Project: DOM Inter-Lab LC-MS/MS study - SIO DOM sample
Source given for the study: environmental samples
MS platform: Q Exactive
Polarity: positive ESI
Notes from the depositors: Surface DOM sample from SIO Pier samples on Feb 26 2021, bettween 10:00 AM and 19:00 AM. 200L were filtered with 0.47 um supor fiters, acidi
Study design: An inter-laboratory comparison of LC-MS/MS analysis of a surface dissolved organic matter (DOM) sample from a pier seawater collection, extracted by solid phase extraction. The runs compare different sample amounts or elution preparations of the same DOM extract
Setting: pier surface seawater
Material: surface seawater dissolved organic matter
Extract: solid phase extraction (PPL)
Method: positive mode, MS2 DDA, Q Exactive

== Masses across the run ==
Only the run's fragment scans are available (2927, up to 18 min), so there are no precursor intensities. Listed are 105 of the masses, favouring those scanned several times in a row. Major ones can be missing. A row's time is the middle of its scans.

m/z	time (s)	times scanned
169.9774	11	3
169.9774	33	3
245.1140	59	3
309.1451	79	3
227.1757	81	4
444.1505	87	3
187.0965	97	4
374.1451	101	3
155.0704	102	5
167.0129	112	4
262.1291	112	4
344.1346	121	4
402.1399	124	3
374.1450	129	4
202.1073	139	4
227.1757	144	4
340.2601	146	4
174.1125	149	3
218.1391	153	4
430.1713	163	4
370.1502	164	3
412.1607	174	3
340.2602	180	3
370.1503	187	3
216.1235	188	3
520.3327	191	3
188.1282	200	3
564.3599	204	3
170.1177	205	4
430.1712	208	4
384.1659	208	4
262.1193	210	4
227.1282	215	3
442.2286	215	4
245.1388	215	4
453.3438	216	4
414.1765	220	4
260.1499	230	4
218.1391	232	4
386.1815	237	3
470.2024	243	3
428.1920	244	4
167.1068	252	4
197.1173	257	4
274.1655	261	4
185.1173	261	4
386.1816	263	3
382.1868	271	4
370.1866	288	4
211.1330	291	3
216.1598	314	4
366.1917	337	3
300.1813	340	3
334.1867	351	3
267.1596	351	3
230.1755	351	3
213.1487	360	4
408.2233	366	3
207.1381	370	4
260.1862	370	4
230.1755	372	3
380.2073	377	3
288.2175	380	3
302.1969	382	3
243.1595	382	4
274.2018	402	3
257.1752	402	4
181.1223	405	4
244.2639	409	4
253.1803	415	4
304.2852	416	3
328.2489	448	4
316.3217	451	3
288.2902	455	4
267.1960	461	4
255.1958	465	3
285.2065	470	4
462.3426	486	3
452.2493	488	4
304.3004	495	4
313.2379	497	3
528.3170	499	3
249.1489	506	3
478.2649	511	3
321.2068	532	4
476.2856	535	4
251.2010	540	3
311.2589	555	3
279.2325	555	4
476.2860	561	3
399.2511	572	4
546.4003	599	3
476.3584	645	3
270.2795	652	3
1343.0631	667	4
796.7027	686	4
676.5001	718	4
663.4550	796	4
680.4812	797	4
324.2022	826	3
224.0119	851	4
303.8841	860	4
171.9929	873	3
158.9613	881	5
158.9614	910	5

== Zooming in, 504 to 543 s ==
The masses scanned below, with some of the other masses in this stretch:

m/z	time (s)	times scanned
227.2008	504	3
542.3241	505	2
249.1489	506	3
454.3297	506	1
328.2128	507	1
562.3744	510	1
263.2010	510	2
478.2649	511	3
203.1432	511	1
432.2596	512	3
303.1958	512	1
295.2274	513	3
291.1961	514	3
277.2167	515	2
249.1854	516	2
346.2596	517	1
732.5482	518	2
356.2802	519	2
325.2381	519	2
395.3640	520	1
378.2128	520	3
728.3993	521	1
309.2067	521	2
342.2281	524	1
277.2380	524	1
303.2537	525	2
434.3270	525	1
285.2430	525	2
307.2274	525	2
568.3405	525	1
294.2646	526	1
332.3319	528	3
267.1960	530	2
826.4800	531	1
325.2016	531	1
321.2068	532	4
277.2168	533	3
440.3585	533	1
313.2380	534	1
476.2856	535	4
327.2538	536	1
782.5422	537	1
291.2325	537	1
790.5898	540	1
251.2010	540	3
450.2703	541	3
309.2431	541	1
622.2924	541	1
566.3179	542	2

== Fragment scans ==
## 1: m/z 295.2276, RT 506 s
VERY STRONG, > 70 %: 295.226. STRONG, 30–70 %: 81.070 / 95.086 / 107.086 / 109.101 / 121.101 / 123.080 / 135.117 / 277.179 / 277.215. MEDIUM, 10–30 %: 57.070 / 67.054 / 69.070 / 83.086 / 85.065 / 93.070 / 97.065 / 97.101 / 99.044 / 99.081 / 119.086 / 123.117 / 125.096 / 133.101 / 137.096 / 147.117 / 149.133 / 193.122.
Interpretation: The ion is C18H31O3+. (p = 1.00).
Fragment ions:
  57.070 C4H9+
  67.054 C5H7+
  69.070 C5H9+
  81.070 C6H9+
  83.086 C6H11+
  85.065 C5H9O+
  93.070 C7H9+
  95.086 C7H11+
  97.065 C6H9O+
  97.101 C7H13+
  99.044 C5H7O2+
  99.081 C6H11O+
  107.086 C8H11+
  109.101 C8H13+
  119.086 C9H11+
  123.117 C9H15+
  125.096 C8H13O+
  133.101 C10H13+
  135.117 C10H15+
  137.096 C9H13O+
  147.117 C11H15+
  149.133 C11H17+
  193.122 C12H17O2+
  277.215 C18H29O2+ (loss of H2O)
  295.226 C18H31O3+ (precursor)

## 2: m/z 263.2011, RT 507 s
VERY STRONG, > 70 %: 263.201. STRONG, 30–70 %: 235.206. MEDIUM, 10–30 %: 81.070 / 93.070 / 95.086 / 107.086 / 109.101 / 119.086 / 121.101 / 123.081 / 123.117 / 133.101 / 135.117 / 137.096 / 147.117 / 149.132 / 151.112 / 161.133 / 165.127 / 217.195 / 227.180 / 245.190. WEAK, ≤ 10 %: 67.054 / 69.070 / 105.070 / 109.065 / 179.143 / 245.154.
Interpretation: The ion is C17H27O2+. (p = 1.00).
Fragment ions:
  67.054 C5H7+
  69.070 C5H9+
  81.070 C6H9+
  93.070 C7H9+
  95.086 C7H11+
  105.070 C8H9+
  107.086 C8H11+
  109.065 C7H9O+
  109.101 C8H13+
  119.086 C9H11+
  123.117 C9H15+
  133.101 C10H13+
  135.117 C10H15+
  137.096 C9H13O+
  147.117 C11H15+
  149.132 C11H17+
  151.112 C10H15O+
  161.133 C12H17+
  165.127 C11H17O+ (loss of C6H10O)
  179.143 C12H19O+ (loss of C5H8O)
  217.195 C16H25+ (loss of CH2O2)
  227.180 C17H23+ (loss of 2 H2O)
  235.206 C16H27O+ (loss of CO)
  245.190 C17H25O+ (loss of H2O)
  263.201 C17H27O2+ (precursor)

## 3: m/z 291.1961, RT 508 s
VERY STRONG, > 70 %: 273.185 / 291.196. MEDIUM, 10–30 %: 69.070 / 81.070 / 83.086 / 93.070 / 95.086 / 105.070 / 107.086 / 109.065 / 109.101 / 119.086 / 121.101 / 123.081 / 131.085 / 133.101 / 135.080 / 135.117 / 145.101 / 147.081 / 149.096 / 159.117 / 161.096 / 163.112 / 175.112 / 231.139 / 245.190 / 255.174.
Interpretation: The ion is C18H27O3+. (p = 1.00).
Fragment ions:
  69.070 C5H9+
  81.070 C6H9+
  83.086 C6H11+
  93.070 C7H9+
  95.086 C7H11+
  105.070 C8H9+
  107.086 C8H11+
  109.065 C7H9O+
  109.101 C8H13+
  119.086 C9H11+
  131.085 C10H11+
  133.101 C10H13+
  135.080 C9H11O+
  135.117 C10H15+
  145.101 C11H13+
  147.081 C10H11O+
  149.096 C10H13O+
  159.117 C12H15+
  161.096 C11H13O+
  163.112 C11H15O+
  175.112 C12H15O+
  231.139 C15H19O2+ (loss of C3H8O)
  245.190 C17H25O+ (loss of CH2O2)
  255.174 C18H23O+ (loss of 2 H2O)
  273.185 C18H25O2+ (loss of H2O)
  291.196 C18H27O3+ (precursor)

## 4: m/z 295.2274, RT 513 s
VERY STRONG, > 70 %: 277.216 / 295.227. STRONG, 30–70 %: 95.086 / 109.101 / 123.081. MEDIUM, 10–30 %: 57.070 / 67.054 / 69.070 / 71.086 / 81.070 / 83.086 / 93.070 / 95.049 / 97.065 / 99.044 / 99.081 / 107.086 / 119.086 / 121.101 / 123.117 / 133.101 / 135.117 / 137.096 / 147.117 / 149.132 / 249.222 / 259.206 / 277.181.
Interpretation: The ion is C18H31O3+. (p = 1.00).
Fragment ions:
  57.070 C4H9+
  67.054 C5H7+
  69.070 C5H9+
  71.086 C5H11+
  81.070 C6H9+
  83.086 C6H11+
  93.070 C7H9+
  95.049 C6H7O+
  95.086 C7H11+
  97.065 C6H9O+
  99.044 C5H7O2+
  99.081 C6H11O+
  107.086 C8H11+
  109.101 C8H13+
  119.086 C9H11+
  123.117 C9H15+
  133.101 C10H13+
  135.117 C10H15+
  137.096 C9H13O+
  147.117 C11H15+
  149.132 C11H17+
  249.222 C17H29O+ (loss of CH2O2)
  259.206 C18H27O+ (loss of 2 H2O)
  277.216 C18H29O2+ (loss of H2O)
  295.227 C18H31O3+ (precursor)

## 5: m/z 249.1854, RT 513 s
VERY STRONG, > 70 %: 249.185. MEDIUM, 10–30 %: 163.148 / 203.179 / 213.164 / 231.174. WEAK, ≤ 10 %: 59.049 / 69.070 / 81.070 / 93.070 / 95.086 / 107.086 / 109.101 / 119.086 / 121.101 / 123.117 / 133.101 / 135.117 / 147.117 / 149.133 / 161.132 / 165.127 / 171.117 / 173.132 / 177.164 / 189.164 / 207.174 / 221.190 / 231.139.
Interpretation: The ion is C16H25O2+. (p = 1.00).
Fragment ions:
  59.049 C3H7O+
  69.070 C5H9+
  81.070 C6H9+
  93.070 C7H9+
  95.086 C7H11+
  107.086 C8H11+
  109.101 C8H13+
  119.086 C9H11+
  123.117 C9H15+
  133.101 C10H13+
  135.117 C10H15+
  147.117 C11H15+
  149.133 C11H17+
  161.132 C12H17+ (loss of C4H8O2)
  163.148 C12H19+ (loss of C4H6O2)
  165.127 C11H17O+ (loss of C5H8O)
  171.117 C13H15+
  173.132 C13H17+ (loss of C3H8O2)
  177.164 C13H21+ (loss of C3H4O2)
  189.164 C14H21+ (loss of C2H4O2)
  203.179 C15H23+ (loss of CH2O2)
  207.174 C14H23O+ (loss of C2H2O)
  213.164 C16H21+ (loss of 2 H2O)
  221.190 C15H25O+ (loss of CO)
  231.174 C16H23O+ (loss of H2O)
  249.185 C16H25O2+ (precursor)

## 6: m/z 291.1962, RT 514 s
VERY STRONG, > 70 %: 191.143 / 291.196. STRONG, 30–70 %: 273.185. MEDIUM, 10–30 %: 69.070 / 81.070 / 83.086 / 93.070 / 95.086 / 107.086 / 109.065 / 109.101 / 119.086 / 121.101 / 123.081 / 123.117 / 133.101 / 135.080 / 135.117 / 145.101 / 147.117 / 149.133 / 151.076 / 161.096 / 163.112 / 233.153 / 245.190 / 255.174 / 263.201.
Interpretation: The ion is C18H27O3+. (p = 1.00).
Fragment ions:
  69.070 C5H9+
  81.070 C6H9+
  83.086 C6H11+
  93.070 C7H9+
  95.086 C7H11+
  107.086 C8H11+
  109.065 C7H9O+
  109.101 C8H13+
  119.086 C9H11+
  123.117 C9H15+
  133.101 C10H13+
  135.080 C9H11O+
  135.117 C10H15+
  145.101 C11H13+
  147.117 C11H15+
  149.133 C11H17+
  151.076 C9H11O2+
  161.096 C11H13O+
  163.112 C11H15O+
  191.143 C13H19O+
  233.153 C15H21O2+ (loss of C3H6O)
  245.190 C17H25O+ (loss of CH2O2)
  255.174 C18H23O+ (loss of 2 H2O)
  263.201 C17H27O2+ (loss of CO)
  273.185 C18H25O2+ (loss of H2O)
  291.196 C18H27O3+ (precursor)

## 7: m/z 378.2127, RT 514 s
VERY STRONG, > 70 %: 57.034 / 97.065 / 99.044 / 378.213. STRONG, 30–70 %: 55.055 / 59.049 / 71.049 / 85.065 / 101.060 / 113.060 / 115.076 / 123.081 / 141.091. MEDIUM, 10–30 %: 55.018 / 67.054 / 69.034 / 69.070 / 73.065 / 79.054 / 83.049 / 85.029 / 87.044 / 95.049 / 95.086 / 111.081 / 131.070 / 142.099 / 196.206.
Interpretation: The ion is C17H32NO8+. (p = 0.91).
Fragment ions:
  55.018 C3H3O+
  55.055 C4H7+
  57.034 C3H5O+
  59.049 C3H7O+
  67.054 C5H7+
  69.034 C4H5O+
  69.070 C5H9+
  71.049 C4H7O+
  73.065 C4H9O+
  79.054 C6H7+
  83.049 C5H7O+
  85.029 C4H5O2+
  85.065 C5H9O+
  87.044 C4H7O2+
  95.049 C6H7O+
  95.086 C7H11+
  97.065 C6H9O+
  99.044 C5H7O2+
  101.060 C5H9O2+
  111.081 C7H11O+
  113.060 C6H9O2+
  115.076 C6H11O2+
  131.070 C6H11O3+
  141.091 C8H13O2+
  196.206 C13H26N+
  378.213 C17H32NO8+ (precursor)

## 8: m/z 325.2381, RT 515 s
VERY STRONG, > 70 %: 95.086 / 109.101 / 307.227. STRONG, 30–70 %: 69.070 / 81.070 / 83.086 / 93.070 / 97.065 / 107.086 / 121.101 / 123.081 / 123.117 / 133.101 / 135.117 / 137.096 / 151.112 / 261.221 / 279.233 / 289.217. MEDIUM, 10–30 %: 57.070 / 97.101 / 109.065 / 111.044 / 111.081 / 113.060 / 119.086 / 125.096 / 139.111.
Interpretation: The ion is C19H33O4+. (p = 1.00).
Fragment ions:
  57.070 C4H9+
  69.070 C5H9+
  81.070 C6H9+
  83.086 C6H11+
  93.070 C7H9+
  95.086 C7H11+
  97.065 C6H9O+
  97.101 C7H13+
  107.086 C8H11+
  109.065 C7H9O+
  109.101 C8H13+
  111.044 C6H7O2+
  111.081 C7H11O+
  113.060 C6H9O2+
  119.086 C9H11+
  123.117 C9H15+
  125.096 C8H13O+
  133.101 C10H13+
  135.117 C10H15+
  137.096 C9H13O+
  139.111 C9H15O+
  151.112 C10H15O+
  261.221 C18H29O+ (loss of CH2O2 + H2O)
  279.233 C18H31O2+ (loss of CH2O2)
  289.217 C19H29O2+ (loss of 2 H2O)
  307.227 C19H31O3+ (loss of H2O)

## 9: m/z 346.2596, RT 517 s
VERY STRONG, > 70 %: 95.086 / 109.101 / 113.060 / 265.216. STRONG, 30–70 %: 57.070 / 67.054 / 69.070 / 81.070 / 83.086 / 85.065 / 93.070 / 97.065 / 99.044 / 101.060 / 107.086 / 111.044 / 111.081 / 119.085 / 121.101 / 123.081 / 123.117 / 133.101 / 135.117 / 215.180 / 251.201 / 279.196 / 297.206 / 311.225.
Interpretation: Ion C18H36NO5+, likely [M+NH4]+ of C18H32O5; structure open. (p = 0.90).
Fragment ions:
  57.070 C4H9+
  67.054 C5H7+
  69.070 C5H9+
  81.070 C6H9+
  83.086 C6H11+
  85.065 C5H9O+
  93.070 C7H9+
  95.086 C7H11+
  97.065 C6H9O+
  99.044 C5H7O2+
  101.060 C5H9O2+
  107.086 C8H11+
  109.101 C8H13+
  111.044 C6H7O2+
  111.081 C7H11O+
  113.060 C6H9O2+
  119.085 C9H11+
  123.117 C9H15+
  133.101 C10H13+
  135.117 C10H15+
  215.180 C16H23+
  251.201 C16H27O2+
  265.216 C17H29O2+
  279.196 C17H27O3+
  297.206 C17H29O4+

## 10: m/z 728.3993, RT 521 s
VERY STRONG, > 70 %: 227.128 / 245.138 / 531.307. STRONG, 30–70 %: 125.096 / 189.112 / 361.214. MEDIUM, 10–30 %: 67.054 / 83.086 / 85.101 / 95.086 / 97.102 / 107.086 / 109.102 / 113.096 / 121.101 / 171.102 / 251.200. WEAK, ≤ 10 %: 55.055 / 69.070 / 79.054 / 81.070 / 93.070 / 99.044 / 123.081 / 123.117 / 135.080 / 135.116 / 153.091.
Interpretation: Ranked ion formulas (unconfirmed): C33H63NO14P+ 0.26. Fragments with one fitting formula: 171.102 C9H15O3+, 135.116 C10H15+, 125.096 C8H13O+, 123.117 C9H15+, 113.096 C7H13O+, 109.102 C8H13+, 107.086 C8H11+, 99.044 C5H7O2+, 97.102 C7H13+, 95.086 C7H11+, 93.070 C7H9+, 85.101 C6H13+, 83.086 C6H11+, 81.070 C6H9+, 79.054 C6H7+, 69.070 C5H9+, 67.054 C5H7+, 55.055 C4H7+.

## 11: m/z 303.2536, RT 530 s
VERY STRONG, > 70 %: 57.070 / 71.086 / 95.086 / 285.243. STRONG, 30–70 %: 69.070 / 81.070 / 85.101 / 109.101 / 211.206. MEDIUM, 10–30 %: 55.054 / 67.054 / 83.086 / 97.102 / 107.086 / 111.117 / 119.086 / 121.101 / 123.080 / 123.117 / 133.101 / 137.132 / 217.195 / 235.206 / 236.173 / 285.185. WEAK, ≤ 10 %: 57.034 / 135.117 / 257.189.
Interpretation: C17H34O4, seen as [M+H]+: MG 14:0. The spectrum gives chain length, not branching or attachment site. Compound class: monoacylglycerol.
Fragment ions:
  55.054 C4H7+
  57.034 C3H5O+
  57.070 C4H9+
  67.054 C5H7+
  69.070 C5H9+
  71.086 C5H11+
  81.070 C6H9+
  83.086 C6H11+
  85.101 C6H13+
  95.086 C7H11+
  97.102 C7H13+
  109.101 C8H13+
  111.117 C8H15+
  123.117 C9H15+
  137.132 C10H17+
  211.206 C14H27O+ (loss of C3H8O3)
  285.243 C17H33O3+ (loss of H2O)

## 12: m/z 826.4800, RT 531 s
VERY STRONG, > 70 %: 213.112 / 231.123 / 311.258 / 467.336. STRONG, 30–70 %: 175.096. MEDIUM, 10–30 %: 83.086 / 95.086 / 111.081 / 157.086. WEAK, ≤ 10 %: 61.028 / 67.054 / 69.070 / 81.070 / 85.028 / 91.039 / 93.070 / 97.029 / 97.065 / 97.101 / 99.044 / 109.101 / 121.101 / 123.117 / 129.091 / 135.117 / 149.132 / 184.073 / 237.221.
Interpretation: Fragments with one fitting formula: 111.081 C7H11O+, 95.086 C7H11+, 83.086 C6H11+, 81.070 C6H9+, 69.070 C5H9+, 67.054 C5H7+.

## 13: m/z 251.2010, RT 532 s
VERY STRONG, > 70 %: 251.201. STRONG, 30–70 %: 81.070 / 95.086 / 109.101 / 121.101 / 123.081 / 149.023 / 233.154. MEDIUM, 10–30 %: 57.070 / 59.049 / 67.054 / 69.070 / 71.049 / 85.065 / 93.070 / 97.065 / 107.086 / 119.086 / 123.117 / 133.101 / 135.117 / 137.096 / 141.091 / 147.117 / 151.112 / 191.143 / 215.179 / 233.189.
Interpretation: The ion is C16H27O2+. (p = 1.00).
Fragment ions:
  57.070 C4H9+
  59.049 C3H7O+
  67.054 C5H7+
  69.070 C5H9+
  71.049 C4H7O+
  81.070 C6H9+
  85.065 C5H9O+
  93.070 C7H9+
  95.086 C7H11+
  97.065 C6H9O+
  107.086 C8H11+
  109.101 C8H13+
  119.086 C9H11+
  123.117 C9H15+
  133.101 C10H13+
  135.117 C10H15+
  137.096 C9H13O+
  141.091 C8H13O2+
  147.117 C11H15+
  151.112 C10H15O+
  191.143 C13H19O+ (loss of C3H8O)
  215.179 C16H23+ (loss of 2 H2O)
  233.189 C16H25O+ (loss of H2O)
  251.201 C16H27O2+ (precursor)

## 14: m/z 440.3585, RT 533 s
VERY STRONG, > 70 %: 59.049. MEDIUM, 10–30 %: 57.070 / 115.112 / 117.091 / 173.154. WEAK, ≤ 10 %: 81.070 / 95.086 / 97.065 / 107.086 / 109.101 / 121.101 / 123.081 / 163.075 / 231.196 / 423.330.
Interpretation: Ion C22H50NO7+, likely [M+NH4]+ of C22H46O7; structure open. (p = 0.95). Class: Organooxygen compounds.
Fragment ions:
  57.070 C4H9+
  59.049 C3H7O+
  115.112 C7H15O+
  117.091 C6H13O2+
  173.154 C10H21O2+
  423.330 C22H47O7+ (loss of NH3)
Chance of each structure for C22H46O7 [M+NH4]+:
  CCCCOCC(C)OCC(C)OCC(C)OCC(C)OCC(C)OCC(C)O (44%)
  CCCCOC(C)COC(C)COC(C)COC(C)COC(C)COC(C)CO (14%)
  CC(C)COC(C)COC(C)COC(C)COC(C)COC(C)COC(C)CO (5%)
  something else (37%)

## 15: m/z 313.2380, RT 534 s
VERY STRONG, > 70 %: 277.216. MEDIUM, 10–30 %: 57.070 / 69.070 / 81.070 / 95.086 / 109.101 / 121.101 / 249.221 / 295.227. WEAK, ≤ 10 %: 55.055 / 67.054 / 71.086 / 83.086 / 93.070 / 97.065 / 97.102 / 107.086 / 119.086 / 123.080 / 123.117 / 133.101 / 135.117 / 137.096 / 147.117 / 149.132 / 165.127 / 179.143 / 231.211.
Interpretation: The ion is C18H33O4+. (p = 1.00).
Fragment ions:
  55.055 C4H7+
  57.070 C4H9+
  67.054 C5H7+
  69.070 C5H9+
  71.086 C5H11+
  81.070 C6H9+
  83.086 C6H11+
  93.070 C7H9+
  95.086 C7H11+
  97.065 C6H9O+
  97.102 C7H13+
  107.086 C8H11+
  109.101 C8H13+
  119.086 C9H11+
  123.117 C9H15+
  133.101 C10H13+
  135.117 C10H15+
  137.096 C9H13O+
  147.117 C11H15+
  149.132 C11H17+
  165.127 C11H17O+
  179.143 C12H19O+
  231.211 C17H27+
  249.221 C17H29O+ (loss of CH2O2 + H2O)
  277.216 C18H29O2+ (loss of 2 H2O)
  295.227 C18H31O3+ (loss of H2O)

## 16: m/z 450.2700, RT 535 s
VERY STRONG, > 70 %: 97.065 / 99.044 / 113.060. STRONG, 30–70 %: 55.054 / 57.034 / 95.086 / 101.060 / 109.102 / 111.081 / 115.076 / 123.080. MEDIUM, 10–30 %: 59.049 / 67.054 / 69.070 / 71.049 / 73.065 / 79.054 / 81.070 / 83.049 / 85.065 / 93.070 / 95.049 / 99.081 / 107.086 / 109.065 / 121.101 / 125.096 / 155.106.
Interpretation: Ion C21H40NO9+, likely [M+NH4]+ of C21H36O9; structure open. (p = 0.97).
Fragment ions:
  55.054 C4H7+
  57.034 C3H5O+
  59.049 C3H7O+
  67.054 C5H7+
  69.070 C5H9+
  71.049 C4H7O+
  73.065 C4H9O+
  79.054 C6H7+
  81.070 C6H9+
  83.049 C5H7O+
  85.065 C5H9O+
  93.070 C7H9+
  95.049 C6H7O+
  95.086 C7H11+
  97.065 C6H9O+
  99.044 C5H7O2+
  99.081 C6H11O+
  101.060 C5H9O2+
  107.086 C8H11+
  109.065 C7H9O+
  109.102 C8H13+
  111.081 C7H11O+
  113.060 C6H9O2+
  115.076 C6H11O2+
  125.096 C8H13O+
  155.106 C9H15O2+

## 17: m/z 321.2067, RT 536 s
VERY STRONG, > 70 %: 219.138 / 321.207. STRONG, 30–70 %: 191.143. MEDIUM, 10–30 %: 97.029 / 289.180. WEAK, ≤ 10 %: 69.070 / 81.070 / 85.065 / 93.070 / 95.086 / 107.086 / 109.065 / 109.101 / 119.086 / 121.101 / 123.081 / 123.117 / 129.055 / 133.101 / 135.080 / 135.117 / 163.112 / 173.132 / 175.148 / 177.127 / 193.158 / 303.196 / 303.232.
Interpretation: Ion C19H29O4+, likely [M+H]+ of C19H28O4; structure open. (p = 0.72).
Fragment ions:
  69.070 C5H9+
  81.070 C6H9+
  95.086 C7H11+
  97.029 C5H5O2+
  107.086 C8H11+
  109.101 C8H13+
  123.117 C9H15+
  129.055 C6H9O3+
  133.101 C10H13+
  135.080 C9H11O+
  135.117 C10H15+
  163.112 C11H15O+
  175.148 C13H19+
  177.127 C12H17O+
  191.143 C13H19O+
  193.158 C13H21O+
  219.138 C14H19O2+
  289.180 C18H25O3+ (loss of CH4O)
  303.196 C19H27O3+ (loss of H2O)
  321.207 C19H29O4+ (precursor)

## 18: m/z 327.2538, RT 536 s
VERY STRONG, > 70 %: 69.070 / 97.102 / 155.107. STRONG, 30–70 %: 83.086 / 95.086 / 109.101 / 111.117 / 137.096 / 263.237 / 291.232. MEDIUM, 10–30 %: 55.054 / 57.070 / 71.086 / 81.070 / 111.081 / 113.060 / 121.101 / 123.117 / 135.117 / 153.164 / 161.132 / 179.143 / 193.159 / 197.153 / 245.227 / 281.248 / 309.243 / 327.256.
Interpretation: The ion is C19H35O4+. (p = 1.00).
Fragment ions:
  55.054 C4H7+
  57.070 C4H9+
  69.070 C5H9+
  71.086 C5H11+
  81.070 C6H9+
  83.086 C6H11+
  95.086 C7H11+
  97.102 C7H13+
  109.101 C8H13+
  111.081 C7H11O+
  111.117 C8H15+
  113.060 C6H9O2+
  123.117 C9H15+
  135.117 C10H15+
  137.096 C9H13O+
  153.164 C11H21+
  155.107 C9H15O2+
  161.132 C12H17+
  179.143 C12H19O+
  193.159 C13H21O+
  197.153 C12H21O2+
  245.227 C18H29+
  263.237 C18H31O+ (loss of CH2O2 + H2O)
  281.248 C18H33O2+ (loss of CH2O2)
  291.232 C19H31O2+ (loss of 2 H2O)
  309.243 C19H33O3+ (loss of H2O)
  327.256 C19H35O4+ (precursor)

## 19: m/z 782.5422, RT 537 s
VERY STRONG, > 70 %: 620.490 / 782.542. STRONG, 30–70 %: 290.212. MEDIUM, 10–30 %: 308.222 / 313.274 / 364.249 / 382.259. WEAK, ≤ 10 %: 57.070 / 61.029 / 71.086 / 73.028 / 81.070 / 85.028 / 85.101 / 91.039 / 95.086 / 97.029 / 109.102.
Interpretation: Precursor loses C6H10O5 to 620.490. Fragments with one fitting formula: 97.029 C5H5O2+, 95.086 C7H11+, 85.028 C4H5O2+, 71.086 C5H11+, 57.070 C4H9+.

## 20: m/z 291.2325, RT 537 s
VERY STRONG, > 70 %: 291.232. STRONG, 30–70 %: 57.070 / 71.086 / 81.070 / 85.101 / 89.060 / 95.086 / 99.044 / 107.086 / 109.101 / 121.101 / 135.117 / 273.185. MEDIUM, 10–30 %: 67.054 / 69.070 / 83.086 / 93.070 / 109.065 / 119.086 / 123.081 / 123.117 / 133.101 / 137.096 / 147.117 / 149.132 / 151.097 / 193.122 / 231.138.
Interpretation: The ion is C19H31O2+. (p = 0.99).
Fragment ions:
  57.070 C4H9+
  67.054 C5H7+
  69.070 C5H9+
  71.086 C5H11+
  81.070 C6H9+
  83.086 C6H11+
  85.101 C6H13+
  93.070 C7H9+
  95.086 C7H11+
  99.044 C5H7O2+
  107.086 C8H11+
  109.065 C7H9O+
  109.101 C8H13+
  119.086 C9H11+
  123.117 C9H15+
  133.101 C10H13+
  135.117 C10H15+
  137.096 C9H13O+
  147.117 C11H15+
  149.132 C11H17+
  193.122 C12H17O2+ (loss of C7H14)
  291.232 C19H31O2+ (precursor)

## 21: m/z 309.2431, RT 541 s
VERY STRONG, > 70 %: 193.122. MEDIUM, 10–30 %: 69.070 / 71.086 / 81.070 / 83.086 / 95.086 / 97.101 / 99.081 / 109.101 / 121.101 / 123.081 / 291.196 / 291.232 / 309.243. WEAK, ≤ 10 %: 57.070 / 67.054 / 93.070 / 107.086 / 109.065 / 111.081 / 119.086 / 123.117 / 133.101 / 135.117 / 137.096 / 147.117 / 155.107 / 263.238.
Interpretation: The ion is C19H33O3+. (p = 1.00).
Fragment ions:
  57.070 C4H9+
  67.054 C5H7+
  69.070 C5H9+
  71.086 C5H11+
  81.070 C6H9+
  83.086 C6H11+
  93.070 C7H9+
  95.086 C7H11+
  97.101 C7H13+
  99.081 C6H11O+
  107.086 C8H11+
  109.065 C7H9O+
  109.101 C8H13+
  111.081 C7H11O+
  119.086 C9H11+
  123.117 C9H15+
  133.101 C10H13+
  135.117 C10H15+
  137.096 C9H13O+
  147.117 C11H15+
  155.107 C9H15O2+
  193.122 C12H17O2+
  263.238 C18H31O+ (loss of CH2O2)
  291.232 C19H31O2+ (loss of H2O)
  309.243 C19H33O3+ (precursor)

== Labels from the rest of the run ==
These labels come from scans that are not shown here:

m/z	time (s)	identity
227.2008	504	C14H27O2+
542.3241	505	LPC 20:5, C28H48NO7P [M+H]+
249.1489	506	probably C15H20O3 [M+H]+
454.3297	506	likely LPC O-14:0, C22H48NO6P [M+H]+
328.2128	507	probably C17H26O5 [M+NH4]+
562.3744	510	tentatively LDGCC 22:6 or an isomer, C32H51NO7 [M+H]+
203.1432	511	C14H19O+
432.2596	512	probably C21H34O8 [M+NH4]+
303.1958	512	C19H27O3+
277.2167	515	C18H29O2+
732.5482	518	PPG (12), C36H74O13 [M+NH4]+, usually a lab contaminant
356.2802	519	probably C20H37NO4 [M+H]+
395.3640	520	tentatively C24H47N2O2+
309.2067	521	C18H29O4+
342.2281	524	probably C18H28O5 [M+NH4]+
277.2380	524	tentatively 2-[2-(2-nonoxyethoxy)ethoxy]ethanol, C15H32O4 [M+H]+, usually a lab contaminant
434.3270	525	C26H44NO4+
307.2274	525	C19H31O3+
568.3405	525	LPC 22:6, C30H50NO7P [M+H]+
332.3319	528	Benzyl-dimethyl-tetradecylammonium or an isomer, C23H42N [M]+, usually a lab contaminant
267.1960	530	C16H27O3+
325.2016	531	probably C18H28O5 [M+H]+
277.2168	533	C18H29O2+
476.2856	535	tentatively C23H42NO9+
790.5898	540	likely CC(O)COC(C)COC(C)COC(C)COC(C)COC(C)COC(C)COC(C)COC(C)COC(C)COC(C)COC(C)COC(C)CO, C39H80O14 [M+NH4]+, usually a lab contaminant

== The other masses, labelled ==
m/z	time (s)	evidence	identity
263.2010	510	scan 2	C17H27O2+
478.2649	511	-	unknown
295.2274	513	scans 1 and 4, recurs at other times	C18H31O3+ (perhaps background, or a peak's tail)
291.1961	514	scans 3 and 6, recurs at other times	C18H27O3+ (perhaps background, or a peak's tail)
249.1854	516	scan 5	C16H25O2+
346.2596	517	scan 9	probably C18H32O5 [M+NH4]+
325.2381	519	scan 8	C19H33O4+
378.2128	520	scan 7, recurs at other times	C17H32NO8+ (perhaps background, or a peak's tail)
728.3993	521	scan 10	unknown
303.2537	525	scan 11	putatively MG 14:0, C17H34O4 [M+H]+
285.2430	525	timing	probably [M+H-H2O]+ of the molecule that gives 303.2537 (putatively MG 14:0)
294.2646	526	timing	probably [M+NH4]+ of the molecule that gives 277.2380 (tentatively 2-[2-(2-nonoxyethoxy)ethoxy]ethanol), usually a lab contaminant
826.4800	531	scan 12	unknown
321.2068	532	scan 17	probably C19H28O4 [M+H]+
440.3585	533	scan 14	probably C22H46O7 [M+NH4]+
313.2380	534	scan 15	C18H33O4+
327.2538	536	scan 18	C19H35O4+
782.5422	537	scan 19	unknown
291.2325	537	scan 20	C19H31O2+
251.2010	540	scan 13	C16H27O2+
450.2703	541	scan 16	probably C21H36O9 [M+NH4]+
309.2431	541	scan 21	C19H33O3+
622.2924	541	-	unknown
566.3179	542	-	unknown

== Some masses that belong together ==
- At 524 s, 2 masses probably come from one molecule, tentatively 2-[2-(2-nonoxyethoxy)ethoxy]ethanol (C15H32O4), usually a lab contaminant: 277.2380 [M+H]+ and 294.2646 [M+NH4]+.
- At 525 s, 2 masses probably come from one molecule, putatively MG 14:0 (C17H34O4): 303.2537 [M+H]+ and 285.2430 [M+H-H2O]+.